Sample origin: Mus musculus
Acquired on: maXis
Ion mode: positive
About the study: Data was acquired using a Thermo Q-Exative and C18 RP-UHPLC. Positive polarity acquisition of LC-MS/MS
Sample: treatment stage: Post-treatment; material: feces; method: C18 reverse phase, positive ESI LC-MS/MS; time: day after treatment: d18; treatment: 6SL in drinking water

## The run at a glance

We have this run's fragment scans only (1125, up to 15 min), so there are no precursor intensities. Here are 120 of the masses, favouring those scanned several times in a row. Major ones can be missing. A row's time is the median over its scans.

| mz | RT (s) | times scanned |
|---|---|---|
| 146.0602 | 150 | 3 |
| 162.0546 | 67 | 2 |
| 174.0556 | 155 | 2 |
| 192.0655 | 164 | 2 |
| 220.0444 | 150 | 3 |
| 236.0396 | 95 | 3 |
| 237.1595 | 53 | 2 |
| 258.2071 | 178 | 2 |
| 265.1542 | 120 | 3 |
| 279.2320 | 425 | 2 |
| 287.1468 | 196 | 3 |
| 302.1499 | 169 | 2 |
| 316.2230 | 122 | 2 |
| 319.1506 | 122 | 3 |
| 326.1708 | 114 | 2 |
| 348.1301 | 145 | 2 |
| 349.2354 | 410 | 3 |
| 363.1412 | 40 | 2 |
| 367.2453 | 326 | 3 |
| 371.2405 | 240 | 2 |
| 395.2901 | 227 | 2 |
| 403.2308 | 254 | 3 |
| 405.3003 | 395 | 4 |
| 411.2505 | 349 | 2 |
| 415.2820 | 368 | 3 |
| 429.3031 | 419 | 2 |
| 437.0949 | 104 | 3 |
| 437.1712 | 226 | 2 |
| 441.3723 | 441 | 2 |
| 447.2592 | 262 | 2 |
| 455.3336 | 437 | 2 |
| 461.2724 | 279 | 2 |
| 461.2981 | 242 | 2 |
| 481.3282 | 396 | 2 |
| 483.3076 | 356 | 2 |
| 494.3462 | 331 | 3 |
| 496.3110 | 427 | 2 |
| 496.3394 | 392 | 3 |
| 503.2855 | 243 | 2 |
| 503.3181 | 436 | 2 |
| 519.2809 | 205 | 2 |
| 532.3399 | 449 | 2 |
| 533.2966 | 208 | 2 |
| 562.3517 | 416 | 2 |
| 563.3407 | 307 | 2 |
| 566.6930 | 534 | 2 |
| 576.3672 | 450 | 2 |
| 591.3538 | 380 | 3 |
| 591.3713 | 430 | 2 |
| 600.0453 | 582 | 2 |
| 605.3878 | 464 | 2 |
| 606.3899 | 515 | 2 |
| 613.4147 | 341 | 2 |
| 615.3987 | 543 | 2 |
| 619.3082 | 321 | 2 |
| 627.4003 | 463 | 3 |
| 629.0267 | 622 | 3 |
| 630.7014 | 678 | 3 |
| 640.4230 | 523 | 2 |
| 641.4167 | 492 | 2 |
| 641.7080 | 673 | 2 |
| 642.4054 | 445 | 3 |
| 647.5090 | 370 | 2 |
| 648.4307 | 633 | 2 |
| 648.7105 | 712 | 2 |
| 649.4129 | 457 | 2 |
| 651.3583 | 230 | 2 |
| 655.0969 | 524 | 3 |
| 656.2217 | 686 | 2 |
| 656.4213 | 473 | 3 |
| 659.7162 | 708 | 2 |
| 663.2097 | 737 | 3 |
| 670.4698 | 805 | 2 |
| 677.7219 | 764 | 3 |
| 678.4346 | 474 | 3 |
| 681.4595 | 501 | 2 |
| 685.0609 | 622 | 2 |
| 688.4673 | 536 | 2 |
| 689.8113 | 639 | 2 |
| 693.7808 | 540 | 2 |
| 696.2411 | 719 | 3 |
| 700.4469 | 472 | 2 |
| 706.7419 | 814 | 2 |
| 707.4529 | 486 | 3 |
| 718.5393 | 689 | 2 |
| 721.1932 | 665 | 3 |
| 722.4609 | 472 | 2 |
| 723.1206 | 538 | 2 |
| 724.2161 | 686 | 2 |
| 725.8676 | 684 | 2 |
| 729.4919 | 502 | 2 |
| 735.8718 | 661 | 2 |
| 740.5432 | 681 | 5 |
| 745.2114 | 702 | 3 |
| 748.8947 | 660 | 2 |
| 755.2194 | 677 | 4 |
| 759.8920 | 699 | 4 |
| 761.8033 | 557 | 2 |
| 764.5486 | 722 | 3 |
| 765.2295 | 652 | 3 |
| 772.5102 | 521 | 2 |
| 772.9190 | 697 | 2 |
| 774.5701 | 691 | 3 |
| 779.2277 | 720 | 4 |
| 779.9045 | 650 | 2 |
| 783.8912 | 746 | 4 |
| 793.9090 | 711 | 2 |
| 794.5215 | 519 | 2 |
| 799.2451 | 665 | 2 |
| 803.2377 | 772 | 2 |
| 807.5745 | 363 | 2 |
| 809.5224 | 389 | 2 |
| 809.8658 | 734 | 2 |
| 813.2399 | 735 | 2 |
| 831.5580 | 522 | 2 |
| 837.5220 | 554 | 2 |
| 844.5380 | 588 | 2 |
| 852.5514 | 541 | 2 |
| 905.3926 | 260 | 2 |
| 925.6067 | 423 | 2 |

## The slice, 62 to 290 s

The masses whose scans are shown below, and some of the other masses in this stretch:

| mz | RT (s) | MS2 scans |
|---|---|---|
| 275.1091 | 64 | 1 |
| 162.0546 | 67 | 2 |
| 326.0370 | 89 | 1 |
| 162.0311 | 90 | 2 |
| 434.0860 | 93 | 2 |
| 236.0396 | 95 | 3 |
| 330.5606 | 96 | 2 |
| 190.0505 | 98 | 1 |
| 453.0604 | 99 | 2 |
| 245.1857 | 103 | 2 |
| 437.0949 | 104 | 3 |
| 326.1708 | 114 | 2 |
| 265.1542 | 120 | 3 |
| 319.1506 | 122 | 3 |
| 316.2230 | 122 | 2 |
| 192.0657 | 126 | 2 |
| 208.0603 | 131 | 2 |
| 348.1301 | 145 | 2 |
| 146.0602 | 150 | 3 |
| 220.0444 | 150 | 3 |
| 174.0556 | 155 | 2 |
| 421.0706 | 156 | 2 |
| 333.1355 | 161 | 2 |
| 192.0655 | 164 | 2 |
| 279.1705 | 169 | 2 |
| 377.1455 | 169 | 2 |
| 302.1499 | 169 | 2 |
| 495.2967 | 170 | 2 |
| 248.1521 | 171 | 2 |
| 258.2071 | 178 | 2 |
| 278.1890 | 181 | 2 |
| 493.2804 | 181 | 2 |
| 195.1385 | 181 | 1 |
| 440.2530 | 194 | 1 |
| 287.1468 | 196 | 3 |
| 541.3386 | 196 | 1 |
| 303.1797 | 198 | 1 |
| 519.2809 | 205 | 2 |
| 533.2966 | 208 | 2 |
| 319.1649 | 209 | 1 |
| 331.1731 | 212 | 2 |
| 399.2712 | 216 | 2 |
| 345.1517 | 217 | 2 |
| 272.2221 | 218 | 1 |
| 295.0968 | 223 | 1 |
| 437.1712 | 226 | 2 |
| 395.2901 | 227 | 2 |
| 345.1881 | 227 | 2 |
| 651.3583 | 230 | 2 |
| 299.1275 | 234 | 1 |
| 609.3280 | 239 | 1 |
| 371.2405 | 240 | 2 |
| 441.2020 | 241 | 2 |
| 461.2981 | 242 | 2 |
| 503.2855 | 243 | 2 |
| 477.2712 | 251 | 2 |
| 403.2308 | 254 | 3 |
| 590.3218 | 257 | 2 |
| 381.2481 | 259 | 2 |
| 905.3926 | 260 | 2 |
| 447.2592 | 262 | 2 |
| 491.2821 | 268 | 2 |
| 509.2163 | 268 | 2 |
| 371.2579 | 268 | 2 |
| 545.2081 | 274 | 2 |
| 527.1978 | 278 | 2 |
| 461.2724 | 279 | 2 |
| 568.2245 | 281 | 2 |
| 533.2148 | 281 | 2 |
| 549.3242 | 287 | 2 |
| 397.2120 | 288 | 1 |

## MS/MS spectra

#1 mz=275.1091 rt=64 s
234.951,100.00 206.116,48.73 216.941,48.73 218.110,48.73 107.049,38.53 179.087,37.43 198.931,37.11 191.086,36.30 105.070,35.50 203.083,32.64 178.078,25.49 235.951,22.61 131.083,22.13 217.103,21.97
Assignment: Fragments with one fitting formula: 105.070 C8H9+. Formula: undetermined. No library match.

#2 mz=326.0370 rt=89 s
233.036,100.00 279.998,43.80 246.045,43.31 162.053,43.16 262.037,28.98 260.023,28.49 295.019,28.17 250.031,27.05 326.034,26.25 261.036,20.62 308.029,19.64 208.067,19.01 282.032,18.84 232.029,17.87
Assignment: [M+H]+ of C11H11N5O3S2, probably Urothion, CSc1c(C(O)CO)sc2nc3nc(N)[nH]c(=O)c3nc12. Class: Pteridines and derivatives.
Annotated peaks: m/z 232.029 C9H6N5OS+ (C2H6O2S lost) | m/z 246.045 C10H8N5OS+ (CH4O2S lost) | m/z 260.023 C10H6N5O2S+ | m/z 262.037 C10H8N5O2S+ (CH4OS lost) | m/z 308.029 C11H10N5O2S2+ (H2O lost) | m/z 326.034 precursor
Ranked candidates for C11H11N5O3S2 [M+H]+: Urothion, CSc1c(C(O)CO)sc2nc3nc(N)[nH]c(=O)c3nc12: 0.83 | something else: 0.17

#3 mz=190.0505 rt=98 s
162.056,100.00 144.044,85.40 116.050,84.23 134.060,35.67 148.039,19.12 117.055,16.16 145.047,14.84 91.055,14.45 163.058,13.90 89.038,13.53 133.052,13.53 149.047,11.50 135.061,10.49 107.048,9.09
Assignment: Reads as metal adduct ion.

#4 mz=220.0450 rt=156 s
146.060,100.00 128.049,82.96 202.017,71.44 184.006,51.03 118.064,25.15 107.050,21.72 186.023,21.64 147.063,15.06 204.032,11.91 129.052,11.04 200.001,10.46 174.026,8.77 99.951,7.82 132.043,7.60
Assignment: Fragments with one fitting formula: 107.050 C7H7O+. Formula: undetermined. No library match.

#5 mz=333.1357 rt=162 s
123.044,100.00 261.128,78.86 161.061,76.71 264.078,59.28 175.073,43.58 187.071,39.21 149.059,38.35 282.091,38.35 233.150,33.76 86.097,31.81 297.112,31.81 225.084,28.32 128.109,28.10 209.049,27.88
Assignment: Fragments with one fitting formula: 86.097 C5H12N+. Formula: undetermined. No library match.

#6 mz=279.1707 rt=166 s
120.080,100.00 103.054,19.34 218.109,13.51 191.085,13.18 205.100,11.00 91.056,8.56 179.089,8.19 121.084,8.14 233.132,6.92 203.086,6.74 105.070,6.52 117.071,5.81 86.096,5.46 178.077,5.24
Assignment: Tentatively Phenylalanylisoleucine, CCC(C)C(NC(=O)C(N)Cc1ccccc1)C(=O)O or a related isomer (C15H22N2O3, [M+H]+). Class: Carboxylic acids and derivatives.
Annotated peaks: m/z 86.096 C5H12N+ | m/z 103.054 C8H7+ | m/z 105.070 C8H9+ | m/z 117.071 C9H9+ | m/z 120.080 C8H10N+

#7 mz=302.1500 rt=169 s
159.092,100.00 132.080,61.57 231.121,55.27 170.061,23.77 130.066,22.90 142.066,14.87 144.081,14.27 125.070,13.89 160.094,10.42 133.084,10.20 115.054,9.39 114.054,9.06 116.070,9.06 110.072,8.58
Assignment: Tentatively trp-pro, NC(Cc1c[nH]c2ccccc12)C(=O)N1CCCC1C(=O)O or a related isomer (C16H19N3O3, [M+H]+). Class: Carboxylic acids and derivatives.
Annotated peaks: m/z 110.072 C5H8N3+ | m/z 114.054 C5H8NO2+ | m/z 115.054 C9H7+ | m/z 116.070 C5H10NO2+ | m/z 125.070 C6H9N2O+ | m/z 130.066 C9H8N+ | m/z 132.080 C9H10N+ | m/z 144.081 C10H10N+ | m/z 159.092 C10H11N2+ | m/z 170.061 C11H8NO+
Ranked candidates for C16H19N3O3 [M+H]+: trp-pro, NC(Cc1c[nH]c2ccccc12)C(=O)N1CCCC1C(=O)O: 0.47 | something else: 0.53

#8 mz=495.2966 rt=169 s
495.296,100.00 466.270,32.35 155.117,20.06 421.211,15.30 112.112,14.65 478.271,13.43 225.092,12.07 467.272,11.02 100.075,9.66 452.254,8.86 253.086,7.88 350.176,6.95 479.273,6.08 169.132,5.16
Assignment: Ion C28H39N4O4+, likely [M+H]+ of C28H38N4O4; structure open.
Annotated peaks: m/z 100.075 C5H10NO+ | m/z 112.112 C7H14N+ | m/z 155.117 C8H15N2O+ | m/z 225.092 C15H13O2+ | m/z 253.086 C16H13O3+ | m/z 350.176 C22H24NO3+ | m/z 421.211 C25H29N2O4+ (C3H10N2 lost) | m/z 452.254 C26H34N3O4+ (C2H5N lost) | m/z 466.270 C27H36N3O4+ (CH3N lost) | m/z 478.271 C28H36N3O4+ (NH3 lost) | m/z 495.296 precursor
Ranked candidates for C28H38N4O4 [M+H]+: O=C1CC2NCCCNCCCCN(CCCN1)C(=O)CCc1ccc(O)c(c1)Oc1ccc2cc1 (in silico): 0.14 | O=C1CC2NCCCNCCCCN(CCCN1)C(=O)C(Cc1ccc(O)cc1)c1cc2ccc1O (in silico): 0.03 | something else: 0.83

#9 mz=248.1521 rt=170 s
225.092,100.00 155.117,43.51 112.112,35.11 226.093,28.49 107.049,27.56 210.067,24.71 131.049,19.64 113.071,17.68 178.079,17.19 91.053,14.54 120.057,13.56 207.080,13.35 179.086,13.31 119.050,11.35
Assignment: Fragments with one fitting formula: 113.071 C5H9N2O+, 112.112 C7H14N+. Formula: undetermined. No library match.

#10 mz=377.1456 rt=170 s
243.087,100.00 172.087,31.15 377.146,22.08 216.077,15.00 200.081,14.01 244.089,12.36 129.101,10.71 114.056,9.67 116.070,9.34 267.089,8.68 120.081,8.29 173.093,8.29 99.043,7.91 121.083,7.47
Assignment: [M+H]+ of C17H20N4O6, probably Riboflavin, Cc1cc2nc3c(=O)[nH]c(=O)nc-3n(CC(O)C(O)C(O)CO)c2cc1C. Class: Pteridines and derivatives.
Annotated peaks: m/z 116.070 C5H10NO2+ | m/z 120.081 C8H10N+ | m/z 129.101 C6H13N2O+ | m/z 172.087 C10H10N3+ | m/z 200.081 C11H10N3O+ | m/z 216.077 C11H10N3O2+ | m/z 377.146 precursor
Ranked candidates for C17H20N4O6 [M+H]+: Riboflavin, Cc1cc2nc3c(=O)[nH]c(=O)nc-3n(CC(O)C(O)C(O)CO)c2cc1C: 0.78 | Cc1cc2nc(-c3nnco3)c(=O)n(CC(O)C(O)C(O)CO)c2cc1C: 0.06 | Cc1cc2nc3[nH]c(=O)n(CC(O)C(O)C(O)CO)c(=O)c3nc2cc1C: 0.05 | something else: 0.11

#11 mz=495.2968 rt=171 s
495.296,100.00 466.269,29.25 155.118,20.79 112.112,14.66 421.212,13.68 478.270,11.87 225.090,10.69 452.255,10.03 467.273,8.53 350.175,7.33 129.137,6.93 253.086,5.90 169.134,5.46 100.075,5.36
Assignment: Ion C28H39N4O4+, likely [M+H]+ of C28H38N4O4; structure open. This scan alone may not settle the call.
Annotated peaks: m/z 100.075 C5H10NO+ | m/z 112.112 C7H14N+ | m/z 129.137 C7H17N2+ | m/z 155.118 C8H15N2O+ | m/z 169.134 C9H17N2O+ | m/z 225.090 C15H13O2+ | m/z 253.086 C16H13O3+ | m/z 350.175 C22H24NO3+ | m/z 421.212 C25H29N2O4+ (C3H10N2 lost) | m/z 452.255 C26H34N3O4+ (C2H5N lost) | m/z 466.269 C27H36N3O4+ (CH3N lost) | m/z 478.270 C28H36N3O4+ (NH3 lost) | m/z 495.296 precursor
Ranked candidates for C28H38N4O4 [M+H]+: O=C1CC2NCCCNCCCCN(CCCN1)C(=O)CCc1ccc(O)c(c1)Oc1ccc2cc1 (in silico): 0.11 | O=C1CC2NCCCNCCCCN(CCCN1)C(=O)C(Cc1ccc(O)cc1)c1cc2ccc1O (in silico): 0.03 | something else: 0.86

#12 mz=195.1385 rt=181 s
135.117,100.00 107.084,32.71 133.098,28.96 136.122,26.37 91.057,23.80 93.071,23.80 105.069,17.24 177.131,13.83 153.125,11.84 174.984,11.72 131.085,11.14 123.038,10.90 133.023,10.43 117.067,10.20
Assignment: Ion C12H19O2+, likely [M+H]+ of C12H18O2; structure open. Much of the strong signal is not assigned to this ion.

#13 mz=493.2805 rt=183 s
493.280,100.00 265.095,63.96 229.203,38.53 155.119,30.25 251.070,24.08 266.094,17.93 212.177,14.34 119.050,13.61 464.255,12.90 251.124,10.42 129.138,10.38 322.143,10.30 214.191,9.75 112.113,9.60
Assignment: Ion C28H37N4O4+, likely [M+H]+ of C28H36N4O4; structure open. This scan alone may not settle the call.
Annotated peaks: m/z 112.113 C7H14N+ | m/z 119.050 C8H7O+ | m/z 129.138 C7H17N2+ | m/z 155.119 C8H15N2O+ | m/z 214.191 C11H24N3O+ | m/z 229.203 C11H25N4O+ | m/z 251.070 C16H11O3+ | m/z 322.143 C20H20NO3+ | m/z 464.255 C27H34N3O4+ (CH3N lost) | m/z 493.280 precursor
Ranked candidates for C28H36N4O4 [M+H]+: O=C1C2c3cc(ccc3OC2c2ccc(O)cc2)C2CC(O)=NCCCN1CCCCNCCCN2: 0.22 | O=C1CC2NCCCNCCCCN(CCCN1)C(=O)C=Cc1ccc(O)c(c1)Oc1ccc2cc1: 0.12 | O=C1CC2NCCCNCCCCN(CCCN1)C(=O)C1c3c(cccc32)OC1c1ccc(O)cc1: 0.12 | something else: 0.54

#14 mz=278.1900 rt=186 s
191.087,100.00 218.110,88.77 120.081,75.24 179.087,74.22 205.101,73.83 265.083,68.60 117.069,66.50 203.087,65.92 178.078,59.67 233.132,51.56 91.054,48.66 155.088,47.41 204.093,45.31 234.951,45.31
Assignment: The ion is C20H24N+. Much of the strong signal is not assigned to this ion.

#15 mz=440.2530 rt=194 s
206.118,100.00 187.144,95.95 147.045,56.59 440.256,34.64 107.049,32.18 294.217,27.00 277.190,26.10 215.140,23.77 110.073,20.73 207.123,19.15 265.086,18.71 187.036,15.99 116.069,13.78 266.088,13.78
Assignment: Ion C25H34N3O4+, likely [M+H]+ of C25H33N3O4; structure open.
Annotated peaks: m/z 107.049 C7H7O+ | m/z 116.069 C5H10NO2+ | m/z 147.045 C9H7O2+ | m/z 187.144 C9H19N2O2+ | m/z 206.118 C12H16NO2+ | m/z 215.140 C10H19N2O3+ | m/z 265.086 C17H13O3+ | m/z 277.190 C16H25N2O2+ | m/z 294.217 C16H28N3O2+ | m/z 440.256 precursor
Ranked candidates for C25H33N3O4 [M+H]+: O=C(C=Cc1ccc(O)cc1)NCCCCNCCCNC(=O)CCc1ccc(O)cc1 (in silico): 0.13 | O=C1CC(c2ccc(O)cc2)NCCCN(C(=O)CCc2ccc(O)cc2)CCCCN1 (in silico): 0.04 | something else: 0.83

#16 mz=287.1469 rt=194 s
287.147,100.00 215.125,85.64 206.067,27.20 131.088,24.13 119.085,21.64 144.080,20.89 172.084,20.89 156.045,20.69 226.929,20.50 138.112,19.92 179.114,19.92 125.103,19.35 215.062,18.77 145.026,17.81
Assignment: The ion is C12H24NaO6+. This scan alone may not settle the call. Much of the strong signal is not assigned to this ion.

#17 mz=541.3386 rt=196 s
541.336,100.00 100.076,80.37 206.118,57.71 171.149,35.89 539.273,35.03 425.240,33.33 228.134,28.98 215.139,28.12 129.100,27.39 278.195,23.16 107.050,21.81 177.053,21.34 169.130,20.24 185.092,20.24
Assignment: Formula: undetermined. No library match.

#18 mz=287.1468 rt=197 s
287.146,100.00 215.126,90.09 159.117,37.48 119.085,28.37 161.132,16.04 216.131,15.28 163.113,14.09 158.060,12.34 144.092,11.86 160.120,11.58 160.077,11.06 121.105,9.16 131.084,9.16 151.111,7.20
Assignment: Ion C12H24NaO6+, likely [M+Na]+ of C12H24O6; structure open. Class: Carboxylic acids and derivatives. This scan alone may not settle the call.
Annotated peaks: m/z 119.085 C9H11+ | m/z 131.084 C10H11+ | m/z 151.111 C10H15O+ | m/z 163.113 C11H15O+ | m/z 287.146 precursor
Ranked candidates for C12H24O6 [M+Na]+: 3-[2-[2-(2-propoxyethoxy)ethoxy]ethoxy]propanoic acid, CCCOCCOCCOCCOCCC(=O)O: 0.25 | CC(O)COC(C)COC(C)COC(C)C(=O)O (in silico): 0.04 | CC(C)OCCOCCOCCOCCC(=O)O: 0.03 | something else: 0.68

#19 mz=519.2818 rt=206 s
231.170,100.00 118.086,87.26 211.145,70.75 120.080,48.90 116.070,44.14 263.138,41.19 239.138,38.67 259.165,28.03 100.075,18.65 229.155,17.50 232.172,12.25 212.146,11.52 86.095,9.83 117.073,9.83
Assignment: Ion C26H39N4O7+, likely [M+H]+ of C26H38N4O7; structure open. Class: Carboxylic acids and derivatives. This scan alone may not settle the call.
Annotated peaks: m/z 86.095 C5H12N+ | m/z 100.075 C5H10NO+ | m/z 116.070 C5H10NO2+ | m/z 118.086 C5H12NO2+ | m/z 120.080 C8H10N+ | m/z 211.145 C11H19N2O2+ | m/z 229.155 C11H21N2O3+ | m/z 231.170 C11H23N2O3+ | m/z 239.138 C12H19N2O3+ | m/z 259.165 C12H23N2O4+ | m/z 263.138 C14H19N2O3+

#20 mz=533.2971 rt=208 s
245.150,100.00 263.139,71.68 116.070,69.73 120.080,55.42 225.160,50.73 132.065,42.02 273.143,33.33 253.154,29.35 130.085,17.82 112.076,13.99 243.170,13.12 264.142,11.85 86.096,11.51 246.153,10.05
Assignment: Ion C27H41N4O7+, likely [M+H]+ of C27H40N4O7; structure open. This scan alone may not settle the call.
Annotated peaks: m/z 86.096 C5H12N+ | m/z 112.076 C6H10NO+ | m/z 116.070 C5H10NO2+ | m/z 120.080 C8H10N+ | m/z 132.065 C5H10NO3+ | m/z 225.160 C12H21N2O2+ | m/z 243.170 C12H23N2O3+ | m/z 245.150 C11H21N2O4+ | m/z 253.154 C13H21N2O3+ | m/z 263.139 C14H19N2O3+ | m/z 273.143 C12H21N2O5+

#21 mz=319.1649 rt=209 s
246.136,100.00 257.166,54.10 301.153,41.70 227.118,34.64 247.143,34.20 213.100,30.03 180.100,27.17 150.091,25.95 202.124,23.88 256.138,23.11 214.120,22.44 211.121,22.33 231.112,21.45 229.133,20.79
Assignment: Ion C17H23N2O4+, likely [M+H]+ of C17H22N2O4; structure open.
Annotated peaks: m/z 150.091 C9H12NO+ | m/z 180.100 C10H14NO2+ | m/z 202.124 C13H16NO+ | m/z 213.100 C13H13N2O+ | m/z 227.118 C14H15N2O+ (C3H8O3 lost) | m/z 229.133 C14H17N2O+ (C3H6O3 lost) | m/z 231.112 C13H15N2O2+ (C4H8O2 lost) | m/z 247.143 C14H19N2O2+ (C3H4O2 lost) | m/z 257.166 C16H21N2O+ (CH2O3 lost) | m/z 301.153 C17H21N2O3+ (H2O lost)

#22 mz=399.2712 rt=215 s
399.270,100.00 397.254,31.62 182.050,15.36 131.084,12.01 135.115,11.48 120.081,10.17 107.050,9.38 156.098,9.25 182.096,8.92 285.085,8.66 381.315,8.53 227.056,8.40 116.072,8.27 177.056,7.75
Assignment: Fragments with one fitting formula: 120.081 C8H10N+, 116.072 C5H10NO2+, 107.050 C7H7O+. Often a marker: 120.081 (phenylalanine immonium); isomers are possible. Formula: undetermined. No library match.

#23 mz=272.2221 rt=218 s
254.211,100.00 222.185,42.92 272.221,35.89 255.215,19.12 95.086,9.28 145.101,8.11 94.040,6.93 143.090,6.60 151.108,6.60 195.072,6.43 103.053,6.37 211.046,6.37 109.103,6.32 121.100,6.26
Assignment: The ion is C15H30NO3+.
Annotated peaks: m/z 95.086 C7H11+ | m/z 103.053 C8H7+ | m/z 121.100 C9H13+ | m/z 145.101 C11H13+ | m/z 222.185 C14H24NO+ | m/z 254.211 C15H28NO2+ (H2O lost) | m/z 272.221 precursor

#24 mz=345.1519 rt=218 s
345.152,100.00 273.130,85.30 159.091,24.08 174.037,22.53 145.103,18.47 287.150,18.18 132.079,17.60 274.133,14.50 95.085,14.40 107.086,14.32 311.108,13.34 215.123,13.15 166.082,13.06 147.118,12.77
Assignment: Fragments with one fitting formula: 107.086 C8H11+. Formula: undetermined. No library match.

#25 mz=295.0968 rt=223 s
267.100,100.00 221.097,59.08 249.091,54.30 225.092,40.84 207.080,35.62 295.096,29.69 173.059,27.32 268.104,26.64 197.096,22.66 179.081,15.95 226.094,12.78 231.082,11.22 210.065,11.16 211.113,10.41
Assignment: The ion is C18H15O4+.
Annotated peaks: m/z 173.059 C11H9O2+ | m/z 197.096 C14H13O+ (C4H2O3 lost) | m/z 207.080 C15H11O+ (C3H4O3 lost) | m/z 221.097 C16H13O+ (C2H2O3 lost) | m/z 225.092 C15H13O2+ (C3H2O2 lost) | m/z 231.082 C17H11O+ (CH2O2 + H2O lost) | m/z 249.091 C17H13O2+ (CH2O2 lost) | m/z 267.100 C17H15O3+ (CO lost) | m/z 295.096 precursor

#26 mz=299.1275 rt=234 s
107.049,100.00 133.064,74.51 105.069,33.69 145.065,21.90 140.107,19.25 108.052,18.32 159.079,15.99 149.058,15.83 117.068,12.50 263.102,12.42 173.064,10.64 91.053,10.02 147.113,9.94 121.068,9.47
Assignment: The ion is C18H19O4+.
Annotated peaks: m/z 91.053 C7H7+ | m/z 105.069 C8H9+ | m/z 107.049 C7H7O+ | m/z 117.068 C9H9+ | m/z 133.064 C9H9O+ | m/z 145.065 C10H9O+ | m/z 159.079 C11H11O+
Ranked candidates for C18H18O4 [M+H]+: Enterolactone, O=C1OCC(Cc2cccc(O)c2)C1Cc1cccc(O)c1: 0.28 | 3,4-bis[(4-hydroxyphenyl)methyl]oxolan-2-one, O=C1OCC(Cc2ccc(O)cc2)C1Cc1ccc(O)cc1: 0.05 | something else: 0.67

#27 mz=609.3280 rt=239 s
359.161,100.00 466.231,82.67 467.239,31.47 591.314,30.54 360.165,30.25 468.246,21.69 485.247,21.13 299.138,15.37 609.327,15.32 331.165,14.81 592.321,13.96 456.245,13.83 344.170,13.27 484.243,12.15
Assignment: Ion C33H45N4O7+, likely [M+H]+ of C33H44N4O7; structure open. Class: Tetrapyrroles and derivatives.
Annotated peaks: m/z 299.138 C17H19N2O3+ | m/z 331.165 C18H23N2O4+ | m/z 344.170 C16H26NO7+ | m/z 456.245 C25H34N3O5+ | m/z 466.231 C26H32N3O5+ | m/z 467.239 C28H35O6+ | m/z 468.246 C26H34N3O5+ | m/z 484.243 C26H34N3O6+ | m/z 485.247 C30H33N2O4+ | m/z 591.314 C33H43N4O6+ (H2O lost) | m/z 609.327 precursor

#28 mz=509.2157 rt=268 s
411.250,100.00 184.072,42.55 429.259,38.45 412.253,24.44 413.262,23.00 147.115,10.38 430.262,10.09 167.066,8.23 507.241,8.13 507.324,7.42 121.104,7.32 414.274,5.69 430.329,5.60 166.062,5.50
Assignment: Neutral losses: SO3 to 429.259. Formula: undetermined. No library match.

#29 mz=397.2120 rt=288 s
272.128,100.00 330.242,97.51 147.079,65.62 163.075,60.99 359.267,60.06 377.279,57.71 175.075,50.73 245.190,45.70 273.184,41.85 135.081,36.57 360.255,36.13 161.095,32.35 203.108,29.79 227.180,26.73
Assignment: Ion C23H29N2O4+, likely [M+H]+ of C23H28N2O4; structure open. This scan alone may not settle the call.
Annotated peaks: m/z 135.081 C9H11O+ | m/z 147.079 C10H11O+ | m/z 161.095 C11H13O+ | m/z 163.075 C10H11O2+ | m/z 175.075 C11H11O2+ | m/z 203.108 C13H15O2+ | m/z 227.180 C17H23+ | m/z 245.190 C17H25O+ | m/z 272.128 C16H18NO3+ | m/z 273.184 C18H25O2+

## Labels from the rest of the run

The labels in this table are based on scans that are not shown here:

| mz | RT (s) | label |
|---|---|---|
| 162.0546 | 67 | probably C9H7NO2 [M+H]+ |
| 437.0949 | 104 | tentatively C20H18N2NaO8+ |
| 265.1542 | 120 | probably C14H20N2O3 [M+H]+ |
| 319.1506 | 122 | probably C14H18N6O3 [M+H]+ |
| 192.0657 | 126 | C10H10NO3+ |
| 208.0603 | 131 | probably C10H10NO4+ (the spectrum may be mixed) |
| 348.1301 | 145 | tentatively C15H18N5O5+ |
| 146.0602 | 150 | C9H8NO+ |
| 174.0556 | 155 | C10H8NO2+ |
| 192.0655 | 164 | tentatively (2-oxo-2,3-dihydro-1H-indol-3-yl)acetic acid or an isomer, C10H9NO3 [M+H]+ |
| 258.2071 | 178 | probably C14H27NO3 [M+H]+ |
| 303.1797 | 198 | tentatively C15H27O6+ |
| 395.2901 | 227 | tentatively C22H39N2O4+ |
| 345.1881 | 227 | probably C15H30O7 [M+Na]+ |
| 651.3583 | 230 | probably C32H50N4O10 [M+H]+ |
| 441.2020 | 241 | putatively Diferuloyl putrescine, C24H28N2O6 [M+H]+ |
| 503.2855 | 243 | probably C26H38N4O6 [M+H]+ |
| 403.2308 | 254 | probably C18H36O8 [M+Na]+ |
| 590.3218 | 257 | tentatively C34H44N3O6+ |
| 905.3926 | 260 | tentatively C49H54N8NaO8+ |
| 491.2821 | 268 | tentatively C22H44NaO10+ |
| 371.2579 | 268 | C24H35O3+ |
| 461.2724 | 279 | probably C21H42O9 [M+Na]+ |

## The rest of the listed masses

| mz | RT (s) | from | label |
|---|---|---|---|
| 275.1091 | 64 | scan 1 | not assigned |
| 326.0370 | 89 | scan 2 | likely Urothion, C11H11N5O3S2 [M+H]+ |
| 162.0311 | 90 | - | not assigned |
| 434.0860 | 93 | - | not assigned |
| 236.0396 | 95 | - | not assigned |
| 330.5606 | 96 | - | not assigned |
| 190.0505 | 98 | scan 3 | probably a metal adduct ion |
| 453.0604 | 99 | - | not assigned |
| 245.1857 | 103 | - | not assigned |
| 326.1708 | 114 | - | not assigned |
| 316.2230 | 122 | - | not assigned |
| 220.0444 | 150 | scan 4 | not assigned |
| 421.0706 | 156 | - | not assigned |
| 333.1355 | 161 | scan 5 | not assigned |
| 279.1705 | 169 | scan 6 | tentatively Phenylalanylisoleucine or an isomer, C15H22N2O3 [M+H]+ |
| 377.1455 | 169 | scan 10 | likely Riboflavin, C17H20N4O6 [M+H]+ |
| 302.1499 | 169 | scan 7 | tentatively trp-pro or an isomer, C16H19N3O3 [M+H]+ |
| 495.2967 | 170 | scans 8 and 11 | probably C28H38N4O4 [M+H]+ |
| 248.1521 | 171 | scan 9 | not assigned |
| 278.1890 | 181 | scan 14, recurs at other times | probably C20H24N+ (the spectrum may be mixed) (perhaps background, or a peak's tail) |
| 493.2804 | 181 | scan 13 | probably C28H36N4O4 [M+H]+ |
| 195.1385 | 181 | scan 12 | probably C12H18O2 [M+H]+ (the spectrum may be mixed) |
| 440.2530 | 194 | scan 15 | probably C25H33N3O4 [M+H]+ |
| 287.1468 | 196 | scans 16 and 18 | probably C12H24O6 [M+Na]+, in a PEG-type series, so probably a contaminant |
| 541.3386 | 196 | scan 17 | not assigned |
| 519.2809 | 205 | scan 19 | probably C26H38N4O7 [M+H]+ |
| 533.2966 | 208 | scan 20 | probably C27H40N4O7 [M+H]+ |
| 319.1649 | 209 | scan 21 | probably C17H22N2O4 [M+H]+ |
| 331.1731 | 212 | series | likely an ethoxylated polymer, in a series 44.026 Da apart in neutral mass |
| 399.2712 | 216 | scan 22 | not assigned |
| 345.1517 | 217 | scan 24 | not assigned |
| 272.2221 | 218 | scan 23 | C15H30NO3+ |
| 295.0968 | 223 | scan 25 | C18H15O4+ |
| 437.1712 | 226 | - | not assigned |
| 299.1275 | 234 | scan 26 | C18H19O4+ |
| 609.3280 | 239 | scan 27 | probably C33H44N4O7 [M+H]+ |
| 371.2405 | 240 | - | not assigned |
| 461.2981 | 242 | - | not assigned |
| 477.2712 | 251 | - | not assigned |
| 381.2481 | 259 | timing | probably [M+H]+ of the molecule that gives 403.2308 (C18H36O8) |
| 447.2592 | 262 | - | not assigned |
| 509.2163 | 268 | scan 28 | not assigned |
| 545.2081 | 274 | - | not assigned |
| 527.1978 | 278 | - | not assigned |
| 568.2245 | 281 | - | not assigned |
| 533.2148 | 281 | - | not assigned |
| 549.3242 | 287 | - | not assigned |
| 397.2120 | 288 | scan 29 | probably C23H28N2O4 [M+H]+ |

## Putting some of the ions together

- At 254 s, 2 masses probably come from one molecule, C18H36O8: 403.2308 [M+Na]+ and 381.2481 [M+H]+.